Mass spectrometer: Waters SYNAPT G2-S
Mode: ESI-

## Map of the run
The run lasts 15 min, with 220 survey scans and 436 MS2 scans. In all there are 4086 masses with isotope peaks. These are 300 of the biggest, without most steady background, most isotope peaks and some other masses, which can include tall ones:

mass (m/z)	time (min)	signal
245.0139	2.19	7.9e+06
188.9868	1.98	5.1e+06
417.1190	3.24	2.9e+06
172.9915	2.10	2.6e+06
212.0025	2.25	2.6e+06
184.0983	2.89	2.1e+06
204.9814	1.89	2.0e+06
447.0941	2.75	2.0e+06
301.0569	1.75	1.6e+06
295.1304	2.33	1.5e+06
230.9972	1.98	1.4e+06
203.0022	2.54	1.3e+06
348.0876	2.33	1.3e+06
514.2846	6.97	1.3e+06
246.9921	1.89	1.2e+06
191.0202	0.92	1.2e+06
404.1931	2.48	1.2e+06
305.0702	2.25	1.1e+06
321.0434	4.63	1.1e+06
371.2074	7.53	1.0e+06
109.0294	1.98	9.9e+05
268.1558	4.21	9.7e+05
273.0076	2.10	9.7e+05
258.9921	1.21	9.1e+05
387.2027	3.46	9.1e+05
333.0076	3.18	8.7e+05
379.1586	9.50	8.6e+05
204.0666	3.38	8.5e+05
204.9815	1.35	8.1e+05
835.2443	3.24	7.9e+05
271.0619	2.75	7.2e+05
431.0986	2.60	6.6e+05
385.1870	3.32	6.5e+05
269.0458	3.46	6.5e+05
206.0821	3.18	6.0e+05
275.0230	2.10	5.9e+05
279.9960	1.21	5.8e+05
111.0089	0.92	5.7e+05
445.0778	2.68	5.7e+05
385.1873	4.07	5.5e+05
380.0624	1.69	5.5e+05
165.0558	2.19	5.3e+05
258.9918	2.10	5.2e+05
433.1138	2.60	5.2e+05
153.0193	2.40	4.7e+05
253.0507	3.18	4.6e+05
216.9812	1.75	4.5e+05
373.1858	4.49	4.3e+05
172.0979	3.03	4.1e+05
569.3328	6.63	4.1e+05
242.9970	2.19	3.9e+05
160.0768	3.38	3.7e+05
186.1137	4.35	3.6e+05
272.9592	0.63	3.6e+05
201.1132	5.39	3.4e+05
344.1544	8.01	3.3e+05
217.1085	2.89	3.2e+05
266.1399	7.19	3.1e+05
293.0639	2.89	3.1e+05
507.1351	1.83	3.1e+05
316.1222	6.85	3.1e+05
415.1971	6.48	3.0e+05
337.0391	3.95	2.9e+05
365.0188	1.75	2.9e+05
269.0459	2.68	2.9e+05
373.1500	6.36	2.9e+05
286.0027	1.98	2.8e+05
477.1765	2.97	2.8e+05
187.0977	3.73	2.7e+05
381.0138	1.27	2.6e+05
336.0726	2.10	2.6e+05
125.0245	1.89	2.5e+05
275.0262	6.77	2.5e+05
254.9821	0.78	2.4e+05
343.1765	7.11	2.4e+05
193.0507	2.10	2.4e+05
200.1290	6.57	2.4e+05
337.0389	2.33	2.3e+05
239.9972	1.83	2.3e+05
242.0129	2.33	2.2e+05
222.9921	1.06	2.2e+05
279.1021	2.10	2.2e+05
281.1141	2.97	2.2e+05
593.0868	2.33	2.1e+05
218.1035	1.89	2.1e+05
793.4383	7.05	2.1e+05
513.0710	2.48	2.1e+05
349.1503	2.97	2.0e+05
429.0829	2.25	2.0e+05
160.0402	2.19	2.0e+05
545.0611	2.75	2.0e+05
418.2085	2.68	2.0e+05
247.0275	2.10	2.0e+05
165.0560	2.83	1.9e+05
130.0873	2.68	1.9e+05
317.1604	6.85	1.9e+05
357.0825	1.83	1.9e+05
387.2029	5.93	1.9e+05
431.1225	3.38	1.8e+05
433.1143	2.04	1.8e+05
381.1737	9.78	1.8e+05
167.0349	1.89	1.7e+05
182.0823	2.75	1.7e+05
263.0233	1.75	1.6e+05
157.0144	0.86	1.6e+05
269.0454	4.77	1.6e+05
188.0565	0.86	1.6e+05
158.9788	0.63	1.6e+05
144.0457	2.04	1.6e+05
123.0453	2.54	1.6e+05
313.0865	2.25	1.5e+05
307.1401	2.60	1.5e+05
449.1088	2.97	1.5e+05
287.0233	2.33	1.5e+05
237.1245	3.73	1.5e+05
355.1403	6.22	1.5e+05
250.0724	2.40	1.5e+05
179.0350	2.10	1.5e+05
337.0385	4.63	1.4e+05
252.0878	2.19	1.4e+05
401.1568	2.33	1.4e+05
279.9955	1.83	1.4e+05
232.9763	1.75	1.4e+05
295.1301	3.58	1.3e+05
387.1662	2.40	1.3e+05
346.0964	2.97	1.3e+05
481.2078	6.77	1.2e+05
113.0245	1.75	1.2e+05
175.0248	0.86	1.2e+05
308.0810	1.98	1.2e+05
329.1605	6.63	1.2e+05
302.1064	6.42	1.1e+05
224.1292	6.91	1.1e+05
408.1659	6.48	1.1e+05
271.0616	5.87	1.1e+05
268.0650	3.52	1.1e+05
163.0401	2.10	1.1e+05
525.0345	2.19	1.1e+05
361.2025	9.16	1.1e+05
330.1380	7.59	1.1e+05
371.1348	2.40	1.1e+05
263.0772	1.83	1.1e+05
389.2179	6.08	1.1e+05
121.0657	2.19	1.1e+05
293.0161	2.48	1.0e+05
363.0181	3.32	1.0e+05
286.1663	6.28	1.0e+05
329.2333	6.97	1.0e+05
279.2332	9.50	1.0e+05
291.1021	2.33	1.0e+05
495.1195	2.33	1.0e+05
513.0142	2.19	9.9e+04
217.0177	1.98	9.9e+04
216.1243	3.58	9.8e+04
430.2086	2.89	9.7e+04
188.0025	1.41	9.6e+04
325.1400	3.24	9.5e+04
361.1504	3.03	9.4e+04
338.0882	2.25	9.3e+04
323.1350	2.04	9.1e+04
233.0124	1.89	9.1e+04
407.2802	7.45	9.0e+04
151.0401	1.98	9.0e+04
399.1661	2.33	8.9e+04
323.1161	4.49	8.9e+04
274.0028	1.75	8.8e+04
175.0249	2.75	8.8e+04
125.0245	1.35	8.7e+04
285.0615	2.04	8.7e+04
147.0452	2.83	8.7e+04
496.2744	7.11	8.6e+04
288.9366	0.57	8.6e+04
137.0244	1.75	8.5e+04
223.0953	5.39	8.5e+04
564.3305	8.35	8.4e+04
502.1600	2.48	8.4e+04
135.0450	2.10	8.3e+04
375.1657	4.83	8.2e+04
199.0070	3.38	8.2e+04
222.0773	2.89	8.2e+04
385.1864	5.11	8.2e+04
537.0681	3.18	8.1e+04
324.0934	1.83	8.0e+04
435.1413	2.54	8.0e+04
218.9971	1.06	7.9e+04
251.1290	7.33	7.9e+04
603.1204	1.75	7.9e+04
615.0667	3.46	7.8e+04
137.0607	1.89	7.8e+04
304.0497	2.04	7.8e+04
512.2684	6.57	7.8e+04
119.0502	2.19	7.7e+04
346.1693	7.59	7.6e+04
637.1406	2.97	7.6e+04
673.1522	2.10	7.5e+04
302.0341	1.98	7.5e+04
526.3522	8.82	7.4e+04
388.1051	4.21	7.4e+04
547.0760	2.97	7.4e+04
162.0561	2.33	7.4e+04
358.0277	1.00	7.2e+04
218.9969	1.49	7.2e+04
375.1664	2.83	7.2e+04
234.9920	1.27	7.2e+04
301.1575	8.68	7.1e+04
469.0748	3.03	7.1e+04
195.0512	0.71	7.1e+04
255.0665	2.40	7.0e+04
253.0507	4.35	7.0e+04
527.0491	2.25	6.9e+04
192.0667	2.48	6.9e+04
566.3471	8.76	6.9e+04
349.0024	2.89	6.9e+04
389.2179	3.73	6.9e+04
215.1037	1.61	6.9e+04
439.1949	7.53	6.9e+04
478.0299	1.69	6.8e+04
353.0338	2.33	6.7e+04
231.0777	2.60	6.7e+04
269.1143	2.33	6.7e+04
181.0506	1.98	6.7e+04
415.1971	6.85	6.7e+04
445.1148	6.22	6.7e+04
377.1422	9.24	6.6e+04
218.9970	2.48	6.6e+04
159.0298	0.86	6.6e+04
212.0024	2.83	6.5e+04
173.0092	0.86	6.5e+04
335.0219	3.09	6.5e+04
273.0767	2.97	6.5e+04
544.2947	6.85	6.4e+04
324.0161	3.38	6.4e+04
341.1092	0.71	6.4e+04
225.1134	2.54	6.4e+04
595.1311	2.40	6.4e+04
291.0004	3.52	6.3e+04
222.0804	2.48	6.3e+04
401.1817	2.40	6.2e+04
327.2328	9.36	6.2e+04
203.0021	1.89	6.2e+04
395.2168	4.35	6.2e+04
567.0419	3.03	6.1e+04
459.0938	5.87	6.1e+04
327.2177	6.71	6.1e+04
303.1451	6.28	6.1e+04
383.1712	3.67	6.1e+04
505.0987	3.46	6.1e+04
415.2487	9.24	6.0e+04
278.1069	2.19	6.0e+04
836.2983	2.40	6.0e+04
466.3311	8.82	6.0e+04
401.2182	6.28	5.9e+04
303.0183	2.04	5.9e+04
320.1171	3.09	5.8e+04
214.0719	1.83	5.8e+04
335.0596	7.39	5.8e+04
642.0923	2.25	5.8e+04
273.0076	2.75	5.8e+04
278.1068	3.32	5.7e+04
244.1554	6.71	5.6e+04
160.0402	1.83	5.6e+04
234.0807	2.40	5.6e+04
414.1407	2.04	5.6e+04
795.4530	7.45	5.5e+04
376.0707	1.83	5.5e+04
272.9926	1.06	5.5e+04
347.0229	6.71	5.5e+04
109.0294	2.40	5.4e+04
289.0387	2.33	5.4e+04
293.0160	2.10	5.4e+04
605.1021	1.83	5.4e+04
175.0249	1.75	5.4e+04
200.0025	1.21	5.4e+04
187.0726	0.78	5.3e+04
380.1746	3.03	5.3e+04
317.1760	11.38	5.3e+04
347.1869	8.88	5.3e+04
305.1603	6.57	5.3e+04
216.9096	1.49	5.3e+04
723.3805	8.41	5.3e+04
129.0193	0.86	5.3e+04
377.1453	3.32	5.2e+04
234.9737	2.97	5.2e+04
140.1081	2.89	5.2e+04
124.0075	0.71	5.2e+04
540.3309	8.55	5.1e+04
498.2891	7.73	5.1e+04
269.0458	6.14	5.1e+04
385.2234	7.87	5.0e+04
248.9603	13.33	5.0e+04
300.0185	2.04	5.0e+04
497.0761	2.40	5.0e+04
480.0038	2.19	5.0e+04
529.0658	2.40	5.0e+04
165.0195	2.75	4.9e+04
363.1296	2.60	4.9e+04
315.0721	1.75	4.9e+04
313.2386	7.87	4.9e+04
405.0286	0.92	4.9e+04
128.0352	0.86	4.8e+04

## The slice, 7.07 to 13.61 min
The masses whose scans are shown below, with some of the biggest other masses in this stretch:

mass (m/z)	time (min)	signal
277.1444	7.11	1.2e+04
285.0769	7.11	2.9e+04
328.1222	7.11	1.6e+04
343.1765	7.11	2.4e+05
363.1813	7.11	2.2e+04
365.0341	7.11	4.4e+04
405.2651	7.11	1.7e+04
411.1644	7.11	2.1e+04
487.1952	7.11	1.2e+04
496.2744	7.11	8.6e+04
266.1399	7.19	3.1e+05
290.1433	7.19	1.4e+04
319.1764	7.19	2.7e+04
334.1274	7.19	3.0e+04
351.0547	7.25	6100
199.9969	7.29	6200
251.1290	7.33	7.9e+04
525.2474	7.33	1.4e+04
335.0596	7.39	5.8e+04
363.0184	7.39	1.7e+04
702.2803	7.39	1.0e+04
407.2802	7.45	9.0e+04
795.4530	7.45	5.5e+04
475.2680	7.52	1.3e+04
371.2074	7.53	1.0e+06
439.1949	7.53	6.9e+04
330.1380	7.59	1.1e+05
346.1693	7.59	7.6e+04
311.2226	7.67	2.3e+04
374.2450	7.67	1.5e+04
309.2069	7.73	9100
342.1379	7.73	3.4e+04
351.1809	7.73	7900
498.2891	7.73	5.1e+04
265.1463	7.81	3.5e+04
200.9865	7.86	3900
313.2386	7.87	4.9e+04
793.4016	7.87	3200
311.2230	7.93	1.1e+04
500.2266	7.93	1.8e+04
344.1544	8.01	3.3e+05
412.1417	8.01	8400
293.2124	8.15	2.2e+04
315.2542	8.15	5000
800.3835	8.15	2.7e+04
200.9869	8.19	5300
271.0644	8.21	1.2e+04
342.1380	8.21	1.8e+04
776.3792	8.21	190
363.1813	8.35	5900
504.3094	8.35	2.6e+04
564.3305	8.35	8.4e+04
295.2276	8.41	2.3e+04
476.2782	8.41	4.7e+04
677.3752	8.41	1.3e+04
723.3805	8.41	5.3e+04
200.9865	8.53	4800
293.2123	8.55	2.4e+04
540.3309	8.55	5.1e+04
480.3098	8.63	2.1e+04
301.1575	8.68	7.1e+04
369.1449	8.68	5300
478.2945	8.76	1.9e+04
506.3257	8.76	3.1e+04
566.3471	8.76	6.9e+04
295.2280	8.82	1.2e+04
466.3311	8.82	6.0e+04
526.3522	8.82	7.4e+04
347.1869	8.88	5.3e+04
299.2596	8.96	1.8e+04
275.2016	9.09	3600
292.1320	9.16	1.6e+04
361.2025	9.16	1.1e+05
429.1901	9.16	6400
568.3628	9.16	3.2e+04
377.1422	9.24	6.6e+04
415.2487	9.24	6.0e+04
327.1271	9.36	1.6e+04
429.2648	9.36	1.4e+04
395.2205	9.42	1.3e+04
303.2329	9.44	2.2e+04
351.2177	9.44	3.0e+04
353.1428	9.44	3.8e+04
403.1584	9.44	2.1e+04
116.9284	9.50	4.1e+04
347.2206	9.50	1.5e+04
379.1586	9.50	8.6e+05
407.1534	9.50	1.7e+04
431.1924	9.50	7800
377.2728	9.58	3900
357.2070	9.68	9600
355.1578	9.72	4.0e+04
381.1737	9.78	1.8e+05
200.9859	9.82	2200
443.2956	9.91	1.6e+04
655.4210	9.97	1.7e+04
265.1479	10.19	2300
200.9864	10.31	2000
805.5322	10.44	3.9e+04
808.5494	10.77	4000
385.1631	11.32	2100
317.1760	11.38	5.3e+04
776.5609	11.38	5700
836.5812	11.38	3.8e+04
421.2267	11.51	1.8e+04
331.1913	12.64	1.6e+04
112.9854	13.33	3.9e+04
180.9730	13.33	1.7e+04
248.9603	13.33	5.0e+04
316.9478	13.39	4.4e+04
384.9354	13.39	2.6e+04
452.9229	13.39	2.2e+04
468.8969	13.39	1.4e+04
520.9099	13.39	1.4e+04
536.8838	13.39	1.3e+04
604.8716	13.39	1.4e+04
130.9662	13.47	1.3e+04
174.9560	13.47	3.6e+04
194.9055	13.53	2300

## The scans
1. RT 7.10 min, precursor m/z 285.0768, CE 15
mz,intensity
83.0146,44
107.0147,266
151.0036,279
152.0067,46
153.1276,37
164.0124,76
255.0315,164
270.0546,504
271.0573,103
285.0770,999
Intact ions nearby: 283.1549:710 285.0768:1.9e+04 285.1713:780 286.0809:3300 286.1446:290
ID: Ion C16H13O5-, likely [M-H]- of C16H14O5; structure open. Confidence 0.94.
Peak formulas, by exact mass:
83.0146 C4H3O2-
285.0770 C16H13O5- precursor

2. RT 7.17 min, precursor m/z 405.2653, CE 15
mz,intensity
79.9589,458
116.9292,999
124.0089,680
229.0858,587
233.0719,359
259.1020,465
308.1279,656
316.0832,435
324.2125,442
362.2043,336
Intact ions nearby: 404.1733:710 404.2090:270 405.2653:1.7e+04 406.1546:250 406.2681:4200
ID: Best ion formula, uncertain: C24H37O5-. This scan alone may not settle the call. Much of the strong signal is not assigned to this ion.

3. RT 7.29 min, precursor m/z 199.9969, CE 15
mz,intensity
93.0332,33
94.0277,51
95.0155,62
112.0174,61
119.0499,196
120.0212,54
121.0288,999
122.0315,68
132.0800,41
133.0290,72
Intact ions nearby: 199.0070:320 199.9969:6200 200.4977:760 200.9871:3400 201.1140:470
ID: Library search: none. Formula candidates: C6H6N3OS2-, score 0.22.

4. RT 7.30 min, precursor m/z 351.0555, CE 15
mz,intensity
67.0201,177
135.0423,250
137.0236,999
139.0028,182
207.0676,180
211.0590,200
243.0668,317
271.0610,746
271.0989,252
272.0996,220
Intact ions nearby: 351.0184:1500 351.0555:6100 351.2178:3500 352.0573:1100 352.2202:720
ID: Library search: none. No confident formula. By mass alone: 67.0201 C4H3O-. The spectrum may be mixed.

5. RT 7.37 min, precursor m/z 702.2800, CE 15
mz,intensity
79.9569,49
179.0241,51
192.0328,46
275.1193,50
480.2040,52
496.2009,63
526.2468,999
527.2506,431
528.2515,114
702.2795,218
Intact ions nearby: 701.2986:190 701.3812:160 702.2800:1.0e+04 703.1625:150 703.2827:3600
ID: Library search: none. Formula candidates: C32H48NO14S-, score 0.40. Precursor loses C6H8O6 to 526.2468.

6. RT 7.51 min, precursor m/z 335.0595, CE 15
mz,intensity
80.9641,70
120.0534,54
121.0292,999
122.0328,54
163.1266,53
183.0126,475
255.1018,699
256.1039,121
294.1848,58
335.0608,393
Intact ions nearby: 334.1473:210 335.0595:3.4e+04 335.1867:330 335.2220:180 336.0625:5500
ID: Best ion formula, uncertain: C16H15O6S-. Confidence 0.60.
Peak formulas, by exact mass:
80.9641 HO3S-
121.0292 C7H5O2-
183.0126 C8H7O3S- (loss of C8H8O3)
255.1018 C16H15O3- (loss of SO3)
335.0608 C16H15O6S- precursor

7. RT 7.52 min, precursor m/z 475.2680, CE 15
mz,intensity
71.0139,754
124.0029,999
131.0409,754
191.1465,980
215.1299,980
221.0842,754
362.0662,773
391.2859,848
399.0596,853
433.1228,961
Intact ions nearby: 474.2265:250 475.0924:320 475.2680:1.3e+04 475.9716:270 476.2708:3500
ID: Best ion formula, uncertain: C25H40NaO7-. Another ion of the same compound would help confirm this. Much of the strong signal is not assigned to this ion.

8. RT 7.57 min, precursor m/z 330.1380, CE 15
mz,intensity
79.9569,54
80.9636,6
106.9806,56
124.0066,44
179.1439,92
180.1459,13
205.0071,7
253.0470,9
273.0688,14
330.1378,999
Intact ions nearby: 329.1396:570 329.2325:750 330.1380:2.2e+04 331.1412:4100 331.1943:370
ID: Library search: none. Formula candidates: C15H24NO5S-, score 0.54. The first would be C15H25NO5S as [M-H]-. Under C15H24NO5S-: assigned ions: 179.1439 C12H19O-, 124.0066 C2H6NO3S-, 106.9806 C2H3O3S-.

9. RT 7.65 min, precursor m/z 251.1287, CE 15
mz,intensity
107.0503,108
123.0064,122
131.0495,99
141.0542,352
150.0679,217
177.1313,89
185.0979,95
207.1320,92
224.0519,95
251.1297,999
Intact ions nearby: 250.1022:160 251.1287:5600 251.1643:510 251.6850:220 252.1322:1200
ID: Best ion formula, uncertain: C14H19O4-.

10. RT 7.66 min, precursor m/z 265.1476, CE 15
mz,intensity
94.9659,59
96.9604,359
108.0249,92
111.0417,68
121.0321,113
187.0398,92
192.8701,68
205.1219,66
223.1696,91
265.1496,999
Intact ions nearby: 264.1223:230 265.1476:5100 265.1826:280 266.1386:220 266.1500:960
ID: Best ion formula, uncertain: C12H25O4S-.

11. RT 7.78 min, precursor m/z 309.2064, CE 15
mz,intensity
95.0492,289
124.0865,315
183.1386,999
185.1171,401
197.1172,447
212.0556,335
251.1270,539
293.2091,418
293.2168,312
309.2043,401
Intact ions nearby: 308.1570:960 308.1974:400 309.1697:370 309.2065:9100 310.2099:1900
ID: Best ion formula, uncertain: C18H29O4-. Much of the strong signal is not assigned to this ion.

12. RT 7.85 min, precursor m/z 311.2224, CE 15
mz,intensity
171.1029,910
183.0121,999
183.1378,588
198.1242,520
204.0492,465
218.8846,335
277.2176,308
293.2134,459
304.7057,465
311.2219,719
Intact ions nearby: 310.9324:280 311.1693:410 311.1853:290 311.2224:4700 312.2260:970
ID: Ion C18H31O4-, likely [M-H]- of C18H32O4; structure open. Much of the strong signal is not assigned to this ion.

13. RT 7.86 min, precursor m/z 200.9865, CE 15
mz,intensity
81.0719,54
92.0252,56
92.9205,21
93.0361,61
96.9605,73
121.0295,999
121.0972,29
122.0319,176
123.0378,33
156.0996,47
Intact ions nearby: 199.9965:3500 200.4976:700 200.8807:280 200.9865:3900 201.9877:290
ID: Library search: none. Formula candidates: C7H5O5S-, score 0.93. The first would be C7H6O5S as [M-H]-. Under C7H5O5S-: assigned product ions: 121.0295 C7H5O2-, 96.9605 HO4S-, 93.0361 C6H5O-. Precursor loses SO3 to 121.0295.

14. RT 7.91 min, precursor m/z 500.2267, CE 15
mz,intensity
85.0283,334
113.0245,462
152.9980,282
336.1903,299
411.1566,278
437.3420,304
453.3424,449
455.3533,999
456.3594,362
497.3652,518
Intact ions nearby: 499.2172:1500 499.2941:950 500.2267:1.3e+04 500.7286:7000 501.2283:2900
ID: Likely multiply charged ion. Another ion of the same compound would help confirm this. Confidence 0.90.

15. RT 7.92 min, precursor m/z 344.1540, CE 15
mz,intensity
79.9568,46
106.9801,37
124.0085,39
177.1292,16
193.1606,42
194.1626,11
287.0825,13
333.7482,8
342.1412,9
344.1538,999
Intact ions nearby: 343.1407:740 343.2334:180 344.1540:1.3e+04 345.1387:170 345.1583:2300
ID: Ion C16H26NO5S-, likely [M-H]- of C16H27NO5S; structure open. Confidence 0.95.
Peak formulas, by exact mass:
106.9801 C2H3O3S-
124.0085 C2H6NO3S-
177.1292 C12H17O- (loss of C4H9NO4S)
193.1606 C13H21O- (loss of C3H5NO4S)
344.1538 C16H26NO5S- precursor

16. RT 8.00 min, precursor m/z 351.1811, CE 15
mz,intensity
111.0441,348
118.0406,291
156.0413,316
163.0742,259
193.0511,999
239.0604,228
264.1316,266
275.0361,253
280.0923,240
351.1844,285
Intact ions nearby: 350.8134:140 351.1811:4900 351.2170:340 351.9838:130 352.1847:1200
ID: Best ion formula, uncertain: C19H27O6-. Much of the strong signal is not assigned to this ion.

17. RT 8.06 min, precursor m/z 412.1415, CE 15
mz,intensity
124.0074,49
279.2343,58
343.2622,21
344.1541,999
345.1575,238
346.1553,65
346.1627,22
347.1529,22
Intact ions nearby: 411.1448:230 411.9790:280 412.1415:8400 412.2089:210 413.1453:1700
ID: Elutes with scan 15, and together they fit one molecule, C16H27NO5S, as [M-H]- there and [M-H+HCOONa]- here. The ion is then C17H27NNaO7S-.
Peak formulas, by exact mass:
124.0074 C2H6NO3S-

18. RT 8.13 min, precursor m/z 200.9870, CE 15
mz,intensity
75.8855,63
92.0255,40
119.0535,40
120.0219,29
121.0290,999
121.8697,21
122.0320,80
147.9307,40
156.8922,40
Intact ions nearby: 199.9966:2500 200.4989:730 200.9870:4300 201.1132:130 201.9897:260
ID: Best ion formula, uncertain: C7H5O5S-. Confidence 0.88.
Peak formulas, by exact mass:
121.0290 C7H5O2- (loss of SO3)

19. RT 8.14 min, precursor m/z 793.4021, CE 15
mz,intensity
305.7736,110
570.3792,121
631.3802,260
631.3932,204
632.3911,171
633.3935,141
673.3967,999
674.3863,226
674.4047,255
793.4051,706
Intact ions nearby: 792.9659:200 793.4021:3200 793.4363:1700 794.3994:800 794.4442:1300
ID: Best ion formula, uncertain: C41H61O15-. Confidence 0.61. The spectrum may be mixed.
Peak formulas, by exact mass:
631.3802 C36H55O9- (loss of C5H6O6)
673.3967 C38H57O10- (loss of C3H4O5)
793.4051 C41H61O15- precursor
Ranked candidates for C41H62O15 [M-H]-:
Betavulgaroside IV, CC1(C)CCC2(C(=O)O)CCC3(C)C(=CCC4C5(C)CCC(OC6OC(C(=O)O)C(O)C(OC(OCC(=O)O)C(O)C(=O)O)C6O)C(C)(C)C5CCC43C)C2C1 0.29
other 0.71

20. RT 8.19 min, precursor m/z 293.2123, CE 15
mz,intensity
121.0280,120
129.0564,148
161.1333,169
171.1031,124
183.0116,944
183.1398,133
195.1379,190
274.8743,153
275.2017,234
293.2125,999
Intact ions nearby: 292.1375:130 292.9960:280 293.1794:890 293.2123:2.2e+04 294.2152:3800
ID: The ion is C18H29O3-.

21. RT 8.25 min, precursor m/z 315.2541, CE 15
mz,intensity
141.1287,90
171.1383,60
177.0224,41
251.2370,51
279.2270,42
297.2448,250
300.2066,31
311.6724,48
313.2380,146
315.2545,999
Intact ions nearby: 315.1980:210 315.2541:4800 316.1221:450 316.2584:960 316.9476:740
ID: [M-H]- of C18H36O4; probably 9,10-Dihydroxystearic acid, CCCCCCCCC(O)C(O)CCCCCCCC(=O)O or a near isomer.

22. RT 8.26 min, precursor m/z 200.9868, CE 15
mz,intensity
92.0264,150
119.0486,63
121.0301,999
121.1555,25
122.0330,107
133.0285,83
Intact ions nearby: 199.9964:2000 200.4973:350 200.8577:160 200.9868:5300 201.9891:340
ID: Best ion formula, uncertain: C7H5O5S-. Confidence 0.88.
Peak formulas, by exact mass:
121.0301 C7H5O2- (loss of SO3)

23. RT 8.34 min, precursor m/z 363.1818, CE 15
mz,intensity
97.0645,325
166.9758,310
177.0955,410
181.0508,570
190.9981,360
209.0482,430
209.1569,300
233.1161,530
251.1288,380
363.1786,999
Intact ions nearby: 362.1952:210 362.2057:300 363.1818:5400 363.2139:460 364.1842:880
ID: Best ion formula, uncertain: C20H27O6-.

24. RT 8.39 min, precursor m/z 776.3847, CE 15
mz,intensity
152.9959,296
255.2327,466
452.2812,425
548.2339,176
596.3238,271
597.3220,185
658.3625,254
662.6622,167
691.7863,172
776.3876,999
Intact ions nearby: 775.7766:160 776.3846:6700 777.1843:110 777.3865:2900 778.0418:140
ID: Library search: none. No confident formula. Precursor loses C6H12O6 to 596.3238, C12H20O10 to 452.2812.

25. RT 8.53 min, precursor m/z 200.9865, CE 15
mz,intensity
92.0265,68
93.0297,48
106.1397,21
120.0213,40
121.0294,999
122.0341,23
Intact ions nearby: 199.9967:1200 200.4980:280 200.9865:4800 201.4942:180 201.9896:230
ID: Best ion formula, uncertain: C7H5O5S-. Confidence 0.88.
Peak formulas, by exact mass:
121.0294 C7H5O2- (loss of SO3)

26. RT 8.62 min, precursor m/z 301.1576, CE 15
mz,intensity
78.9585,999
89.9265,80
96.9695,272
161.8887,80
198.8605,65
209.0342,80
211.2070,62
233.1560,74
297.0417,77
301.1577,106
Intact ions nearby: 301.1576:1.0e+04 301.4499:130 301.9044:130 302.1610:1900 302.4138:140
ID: Ion C15H26O4P-, likely [M-H]- of C15H27O4P; structure open. Confidence 0.75.
Peak formulas, by exact mass:
78.9585 O3P-
96.9695 H2O4P-
301.1577 C15H26O4P- precursor
Ranked candidates for C15H27O4P [M-H]-:
farnesyl monophosphate, CC(C)=CCCC(C)=CCCC(C)=CCOP(=O)(O)O 0.17
CC1=CCC2C(C)(C)CCCC2(C)C1COP(=O)(O)O 0.05
CC1=C(COP(=O)(O)O)C2(C)CCCC(C)(C)C2CC1 0.03
other 0.75

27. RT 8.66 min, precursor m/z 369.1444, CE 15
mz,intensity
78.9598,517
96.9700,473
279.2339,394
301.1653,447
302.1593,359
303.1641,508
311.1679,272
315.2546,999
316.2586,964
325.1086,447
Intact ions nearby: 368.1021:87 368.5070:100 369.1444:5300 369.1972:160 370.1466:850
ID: Comes out with scan 26, and together they fit one molecule, C15H27O4P, as [M-H]- there and [M-H+HCOONa]- here. That would make the ion C16H27NaO6P-.

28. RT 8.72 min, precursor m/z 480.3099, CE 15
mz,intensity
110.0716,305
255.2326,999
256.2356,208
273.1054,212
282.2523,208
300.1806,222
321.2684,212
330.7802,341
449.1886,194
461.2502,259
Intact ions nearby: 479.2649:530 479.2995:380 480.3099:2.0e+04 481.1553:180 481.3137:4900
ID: Best ion formula, uncertain: C23H47NO7P-.

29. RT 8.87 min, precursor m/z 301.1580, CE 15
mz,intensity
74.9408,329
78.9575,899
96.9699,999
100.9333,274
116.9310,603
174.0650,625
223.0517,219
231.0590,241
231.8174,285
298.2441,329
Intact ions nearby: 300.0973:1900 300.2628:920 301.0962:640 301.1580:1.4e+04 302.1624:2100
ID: Best ion formula, uncertain: C15H26O4P-. Much of the strong signal is not assigned to this ion.

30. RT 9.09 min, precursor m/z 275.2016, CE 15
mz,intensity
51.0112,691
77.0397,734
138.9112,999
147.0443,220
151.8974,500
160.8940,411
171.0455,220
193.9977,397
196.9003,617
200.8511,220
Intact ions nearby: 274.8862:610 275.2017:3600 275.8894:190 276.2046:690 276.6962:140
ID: Best ion formula, uncertain: C18H27O2-. Much of the strong signal is not assigned to this ion.

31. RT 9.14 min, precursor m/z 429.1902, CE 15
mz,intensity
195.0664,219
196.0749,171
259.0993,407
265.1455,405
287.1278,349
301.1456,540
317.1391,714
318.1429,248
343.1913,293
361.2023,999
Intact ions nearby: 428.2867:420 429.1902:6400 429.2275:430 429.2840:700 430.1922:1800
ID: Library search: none. No confident formula. Precursor loses C3H2O3 to 343.1913.

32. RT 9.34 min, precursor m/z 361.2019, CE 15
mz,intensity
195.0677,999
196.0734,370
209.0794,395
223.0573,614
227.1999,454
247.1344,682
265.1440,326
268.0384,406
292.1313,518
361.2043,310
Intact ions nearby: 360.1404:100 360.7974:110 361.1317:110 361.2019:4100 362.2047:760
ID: Best ion formula, uncertain: C21H29O5-. Much of the strong signal is not assigned to this ion.

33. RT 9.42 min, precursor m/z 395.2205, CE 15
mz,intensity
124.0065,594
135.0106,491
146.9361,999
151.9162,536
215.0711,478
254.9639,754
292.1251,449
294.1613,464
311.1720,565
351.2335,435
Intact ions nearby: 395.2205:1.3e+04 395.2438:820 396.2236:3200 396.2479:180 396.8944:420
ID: Best ion formula, uncertain: C23H32NaO4-. Another ion of the same compound would help confirm this. Much of the strong signal is not assigned to this ion.

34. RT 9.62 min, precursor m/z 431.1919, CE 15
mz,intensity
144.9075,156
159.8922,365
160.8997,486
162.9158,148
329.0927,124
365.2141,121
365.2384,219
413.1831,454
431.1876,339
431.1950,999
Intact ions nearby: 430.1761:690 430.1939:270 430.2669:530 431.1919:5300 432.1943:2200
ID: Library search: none. No confident formula. Precursor loses H2O to 413.1831.

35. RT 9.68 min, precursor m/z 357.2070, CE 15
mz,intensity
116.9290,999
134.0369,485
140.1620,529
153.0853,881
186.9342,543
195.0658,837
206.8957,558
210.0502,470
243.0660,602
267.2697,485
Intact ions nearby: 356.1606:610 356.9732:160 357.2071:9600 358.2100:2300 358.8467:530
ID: Best ion formula, uncertain: C22H29O4-. Much of the strong signal is not assigned to this ion.

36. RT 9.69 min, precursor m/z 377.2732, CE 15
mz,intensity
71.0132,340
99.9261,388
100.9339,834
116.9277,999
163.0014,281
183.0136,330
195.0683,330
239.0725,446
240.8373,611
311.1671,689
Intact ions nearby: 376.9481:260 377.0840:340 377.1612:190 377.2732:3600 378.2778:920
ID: Best ion formula, uncertain: C23H37O4-. Another ion of the same compound would help confirm this. Much of the strong signal is not assigned to this ion.

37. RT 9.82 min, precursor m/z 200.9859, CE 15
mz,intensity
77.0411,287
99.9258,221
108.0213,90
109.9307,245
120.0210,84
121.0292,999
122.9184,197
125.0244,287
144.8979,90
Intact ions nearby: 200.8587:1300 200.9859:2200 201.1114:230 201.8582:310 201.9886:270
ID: Best ion formula, uncertain: C7H5O5S-. Confidence 0.68. The spectrum may be mixed.
Peak formulas, by exact mass:
77.0411 C6H5- (loss of CO5S)
121.0292 C7H5O2- (loss of SO3)
125.0244 C6H5O3- (loss of CO2S)
Ranked candidates for C7H6O5S [M-H]-:
O=Cc1cccc(OS(=O)(=O)O)c1 0.20
5-formyl-2-hydroxybenzenesulfonic acid, O=Cc1ccc(O)c(S(=O)(=O)O)c1 0.10
Cc1c(O)ccc2c1OS(=O)(=O)O2 0.07
other 0.63

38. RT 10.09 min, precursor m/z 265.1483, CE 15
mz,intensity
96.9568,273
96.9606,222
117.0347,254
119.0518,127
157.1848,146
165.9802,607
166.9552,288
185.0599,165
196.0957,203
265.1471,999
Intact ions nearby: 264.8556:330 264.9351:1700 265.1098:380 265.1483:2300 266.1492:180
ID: Best ion formula, uncertain: C12H25O4S-. The call may need more than this one scan. Much of the strong signal is not assigned to this ion. The spectrum may be mixed.

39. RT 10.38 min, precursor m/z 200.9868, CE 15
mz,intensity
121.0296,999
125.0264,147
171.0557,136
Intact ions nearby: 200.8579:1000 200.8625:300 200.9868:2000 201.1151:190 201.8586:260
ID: Best ion formula, uncertain: C7H5O5S-. Confidence 0.60. The spectrum may be mixed.
Peak formulas, by exact mass:
121.0296 C7H5O2- (loss of SO3)
Ranked candidates for C7H6O5S [M-H]-:
5-formyl-2-hydroxybenzenesulfonic acid, O=Cc1ccc(O)c(S(=O)(=O)O)c1 0.15
other 0.85

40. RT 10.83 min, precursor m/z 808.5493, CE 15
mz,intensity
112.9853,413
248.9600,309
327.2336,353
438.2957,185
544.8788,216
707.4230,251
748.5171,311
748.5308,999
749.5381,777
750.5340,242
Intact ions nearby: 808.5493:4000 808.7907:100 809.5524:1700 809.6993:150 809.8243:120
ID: A weak lead: PE O-38:6, C43H76NO7P, [M+CH3COO]-. Confidence 0.58.
Peak formulas, by exact mass:
707.4230 C39H64O9P- (loss of C6H15N)
748.5308 C43H75NO7P- (loss of C2H4O2)

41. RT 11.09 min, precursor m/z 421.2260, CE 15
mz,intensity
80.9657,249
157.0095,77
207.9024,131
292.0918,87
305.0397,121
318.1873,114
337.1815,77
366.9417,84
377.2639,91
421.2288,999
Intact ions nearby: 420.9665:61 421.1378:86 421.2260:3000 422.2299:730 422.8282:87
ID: The ion is C20H37O7S-. This scan alone may not settle the call.

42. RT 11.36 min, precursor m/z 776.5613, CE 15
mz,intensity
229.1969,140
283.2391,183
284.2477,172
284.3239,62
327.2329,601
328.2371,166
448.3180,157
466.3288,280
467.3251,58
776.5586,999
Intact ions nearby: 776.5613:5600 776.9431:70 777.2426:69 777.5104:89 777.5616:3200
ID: The ion is C45H79NO7P-. Confidence 0.98. Likely class: Glycerophospholipids.
Peak formulas, by exact mass:
229.1969 C17H25-
448.3180 C23H47NO5P-
776.5586 C45H79NO7P- precursor

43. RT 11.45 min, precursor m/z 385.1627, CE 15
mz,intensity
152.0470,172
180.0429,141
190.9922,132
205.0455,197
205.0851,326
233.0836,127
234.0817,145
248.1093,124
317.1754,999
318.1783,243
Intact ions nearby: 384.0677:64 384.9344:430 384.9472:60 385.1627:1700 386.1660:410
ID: Best ion formula, uncertain: C20H26NaO6-. Another ion of the same compound would help confirm this. Confidence 0.63.
Peak formulas, by exact mass:
205.0851 C10H14NaO3- (loss of C10H12O3)
233.0836 C13H13O4- (loss of C7H13NaO2)

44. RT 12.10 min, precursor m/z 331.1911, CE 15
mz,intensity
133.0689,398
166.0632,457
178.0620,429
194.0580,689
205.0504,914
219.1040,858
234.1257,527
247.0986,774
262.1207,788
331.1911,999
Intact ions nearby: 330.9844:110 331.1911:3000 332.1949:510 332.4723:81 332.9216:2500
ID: Best ion formula, uncertain: C20H27O4-. Confidence 0.87.
Peak formulas, by exact mass:
205.0504 C11H9O4- (loss of C9H18)
219.1040 C13H15O3- (loss of C7H12O)
247.0986 C14H15O4- (loss of C6H12)
331.1911 C20H27O4- precursor
Ranked candidates for C20H28O4 [M-H]-:
Hulupone, CC(C)=CCC1(CC=C(C)C)C(=O)C(O)=C(C(=O)CC(C)C)C1=O 0.19
CC(C)=CCC1(CC=C(C)C)C(=O)C(=O)C(C(=O)CC(C)C)C1=O 0.16
Humulinic acid, TMS, CCC(C)C(=O)C1C(=O)C(=O)C(CC=C(C)C)(CC=C(C)C)C1=O 0.05
other 0.60

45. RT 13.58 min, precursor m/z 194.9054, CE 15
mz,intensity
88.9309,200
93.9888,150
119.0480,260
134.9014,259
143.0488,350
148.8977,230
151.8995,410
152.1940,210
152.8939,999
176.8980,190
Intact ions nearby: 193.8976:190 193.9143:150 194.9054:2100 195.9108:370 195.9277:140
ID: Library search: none. No confident formula. Precursor loses C2H2O to 152.8939, HNCO to 151.8995.

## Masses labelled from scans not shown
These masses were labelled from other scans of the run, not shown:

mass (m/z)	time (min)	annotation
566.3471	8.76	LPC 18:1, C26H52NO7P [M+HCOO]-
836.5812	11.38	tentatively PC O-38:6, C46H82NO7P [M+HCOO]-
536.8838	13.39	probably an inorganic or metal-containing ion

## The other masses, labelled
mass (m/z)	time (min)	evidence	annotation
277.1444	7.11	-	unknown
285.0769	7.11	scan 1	probably C16H14O5 [M-H]-
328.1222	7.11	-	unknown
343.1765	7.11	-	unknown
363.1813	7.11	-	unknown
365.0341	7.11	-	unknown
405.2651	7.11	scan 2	tentatively C24H37O5- (the spectrum may be mixed)
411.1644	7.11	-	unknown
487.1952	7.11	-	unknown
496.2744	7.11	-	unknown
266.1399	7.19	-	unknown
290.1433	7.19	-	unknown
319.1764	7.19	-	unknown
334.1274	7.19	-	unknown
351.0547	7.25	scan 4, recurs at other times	unknown (perhaps background, or a peak's tail)
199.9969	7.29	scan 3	unknown
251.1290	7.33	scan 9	tentatively C14H19O4-
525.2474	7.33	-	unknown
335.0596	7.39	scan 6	tentatively C16H15O6S-
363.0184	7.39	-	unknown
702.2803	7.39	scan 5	unknown
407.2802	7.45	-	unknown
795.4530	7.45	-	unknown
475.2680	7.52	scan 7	tentatively C25H40NaO7- (the spectrum may be mixed)
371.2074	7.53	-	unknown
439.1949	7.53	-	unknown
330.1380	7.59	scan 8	unknown
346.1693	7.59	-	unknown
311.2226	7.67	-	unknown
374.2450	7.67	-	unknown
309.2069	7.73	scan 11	tentatively C18H29O4- (the spectrum may be mixed)
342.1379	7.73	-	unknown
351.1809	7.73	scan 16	tentatively C19H27O6- (the spectrum may be mixed)
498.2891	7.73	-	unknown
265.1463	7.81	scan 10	tentatively C12H25O4S-
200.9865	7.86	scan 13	unknown
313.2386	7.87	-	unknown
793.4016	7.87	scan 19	tentatively C41H61O15- (the spectrum may be mixed)
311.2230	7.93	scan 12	probably C18H32O4 [M-H]- (the spectrum may be mixed)
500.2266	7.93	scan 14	probably a multiply charged ion
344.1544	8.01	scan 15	probably C16H27NO5S [M-H]-
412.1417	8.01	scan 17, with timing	probably [M-H+HCOONa]- of the molecule that gives 344.1544 (C16H27NO5S)
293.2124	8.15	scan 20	probably C18H29O3-
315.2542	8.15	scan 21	likely 9,10-Dihydroxystearic acid or an isomer, C18H36O4 [M-H]-
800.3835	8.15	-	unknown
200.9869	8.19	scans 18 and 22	tentatively C7H5O5S-
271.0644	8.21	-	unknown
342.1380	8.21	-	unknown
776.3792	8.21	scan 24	unknown
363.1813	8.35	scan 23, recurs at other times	tentatively C20H27O6- (perhaps background, or a peak's tail)
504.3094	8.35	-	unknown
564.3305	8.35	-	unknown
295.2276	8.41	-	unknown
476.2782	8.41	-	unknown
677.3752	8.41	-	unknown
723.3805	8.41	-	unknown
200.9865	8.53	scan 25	tentatively C7H5O5S-
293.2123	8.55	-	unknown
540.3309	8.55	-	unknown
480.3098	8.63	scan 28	tentatively C23H47NO7P-
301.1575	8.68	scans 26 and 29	probably C15H27O4P [M-H]-
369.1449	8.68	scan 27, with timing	probably [M-H+HCOONa]- of the molecule that gives 301.1575 (C15H27O4P)
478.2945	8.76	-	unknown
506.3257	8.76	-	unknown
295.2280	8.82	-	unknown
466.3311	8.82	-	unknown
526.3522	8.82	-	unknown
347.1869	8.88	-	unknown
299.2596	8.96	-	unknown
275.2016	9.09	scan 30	tentatively C18H27O2- (the spectrum may be mixed)
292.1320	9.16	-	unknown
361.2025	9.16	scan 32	tentatively C21H29O5- (the spectrum may be mixed)
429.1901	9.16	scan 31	unknown
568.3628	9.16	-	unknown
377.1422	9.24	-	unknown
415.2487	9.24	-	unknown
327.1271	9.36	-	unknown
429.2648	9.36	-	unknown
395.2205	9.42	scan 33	tentatively C23H32NaO4- (the spectrum may be mixed)
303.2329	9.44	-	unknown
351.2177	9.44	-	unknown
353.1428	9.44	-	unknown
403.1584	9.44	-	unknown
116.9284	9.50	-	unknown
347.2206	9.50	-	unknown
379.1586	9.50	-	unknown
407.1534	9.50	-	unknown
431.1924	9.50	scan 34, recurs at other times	unknown (perhaps background, or a peak's tail)
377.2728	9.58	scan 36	tentatively C23H37O4- (the spectrum may be mixed)
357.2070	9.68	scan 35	tentatively C22H29O4- (the spectrum may be mixed)
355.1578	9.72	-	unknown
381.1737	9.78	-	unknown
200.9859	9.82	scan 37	tentatively C7H5O5S- (the spectrum may be mixed)
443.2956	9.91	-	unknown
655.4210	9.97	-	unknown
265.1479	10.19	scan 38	tentatively C12H25O4S- (the spectrum may be mixed)
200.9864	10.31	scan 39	tentatively C7H5O5S- (the spectrum may be mixed)
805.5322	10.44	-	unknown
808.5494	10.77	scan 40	tentatively PE O-38:6, C43H76NO7P [M+CH3COO]-
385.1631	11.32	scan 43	tentatively C20H26NaO6-
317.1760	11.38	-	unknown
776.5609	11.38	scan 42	C45H79NO7P-
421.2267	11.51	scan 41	probably C20H37O7S-
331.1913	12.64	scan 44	tentatively C20H27O4-
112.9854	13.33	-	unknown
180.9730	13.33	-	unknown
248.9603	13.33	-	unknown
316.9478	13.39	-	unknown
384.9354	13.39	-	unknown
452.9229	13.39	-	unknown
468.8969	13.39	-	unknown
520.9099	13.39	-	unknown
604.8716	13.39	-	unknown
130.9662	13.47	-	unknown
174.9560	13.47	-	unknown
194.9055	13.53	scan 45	unknown

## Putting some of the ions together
- At 8.01 min, 2 masses probably come from one molecule, C16H27NO5S: 344.1544 [M-H]- and 412.1417 [M-H+HCOONa]-.
- At 8.68 min, 2 masses probably come from one molecule, C15H27O4P: 301.1575 [M-H]- and 369.1449 [M-H+HCOONa]-.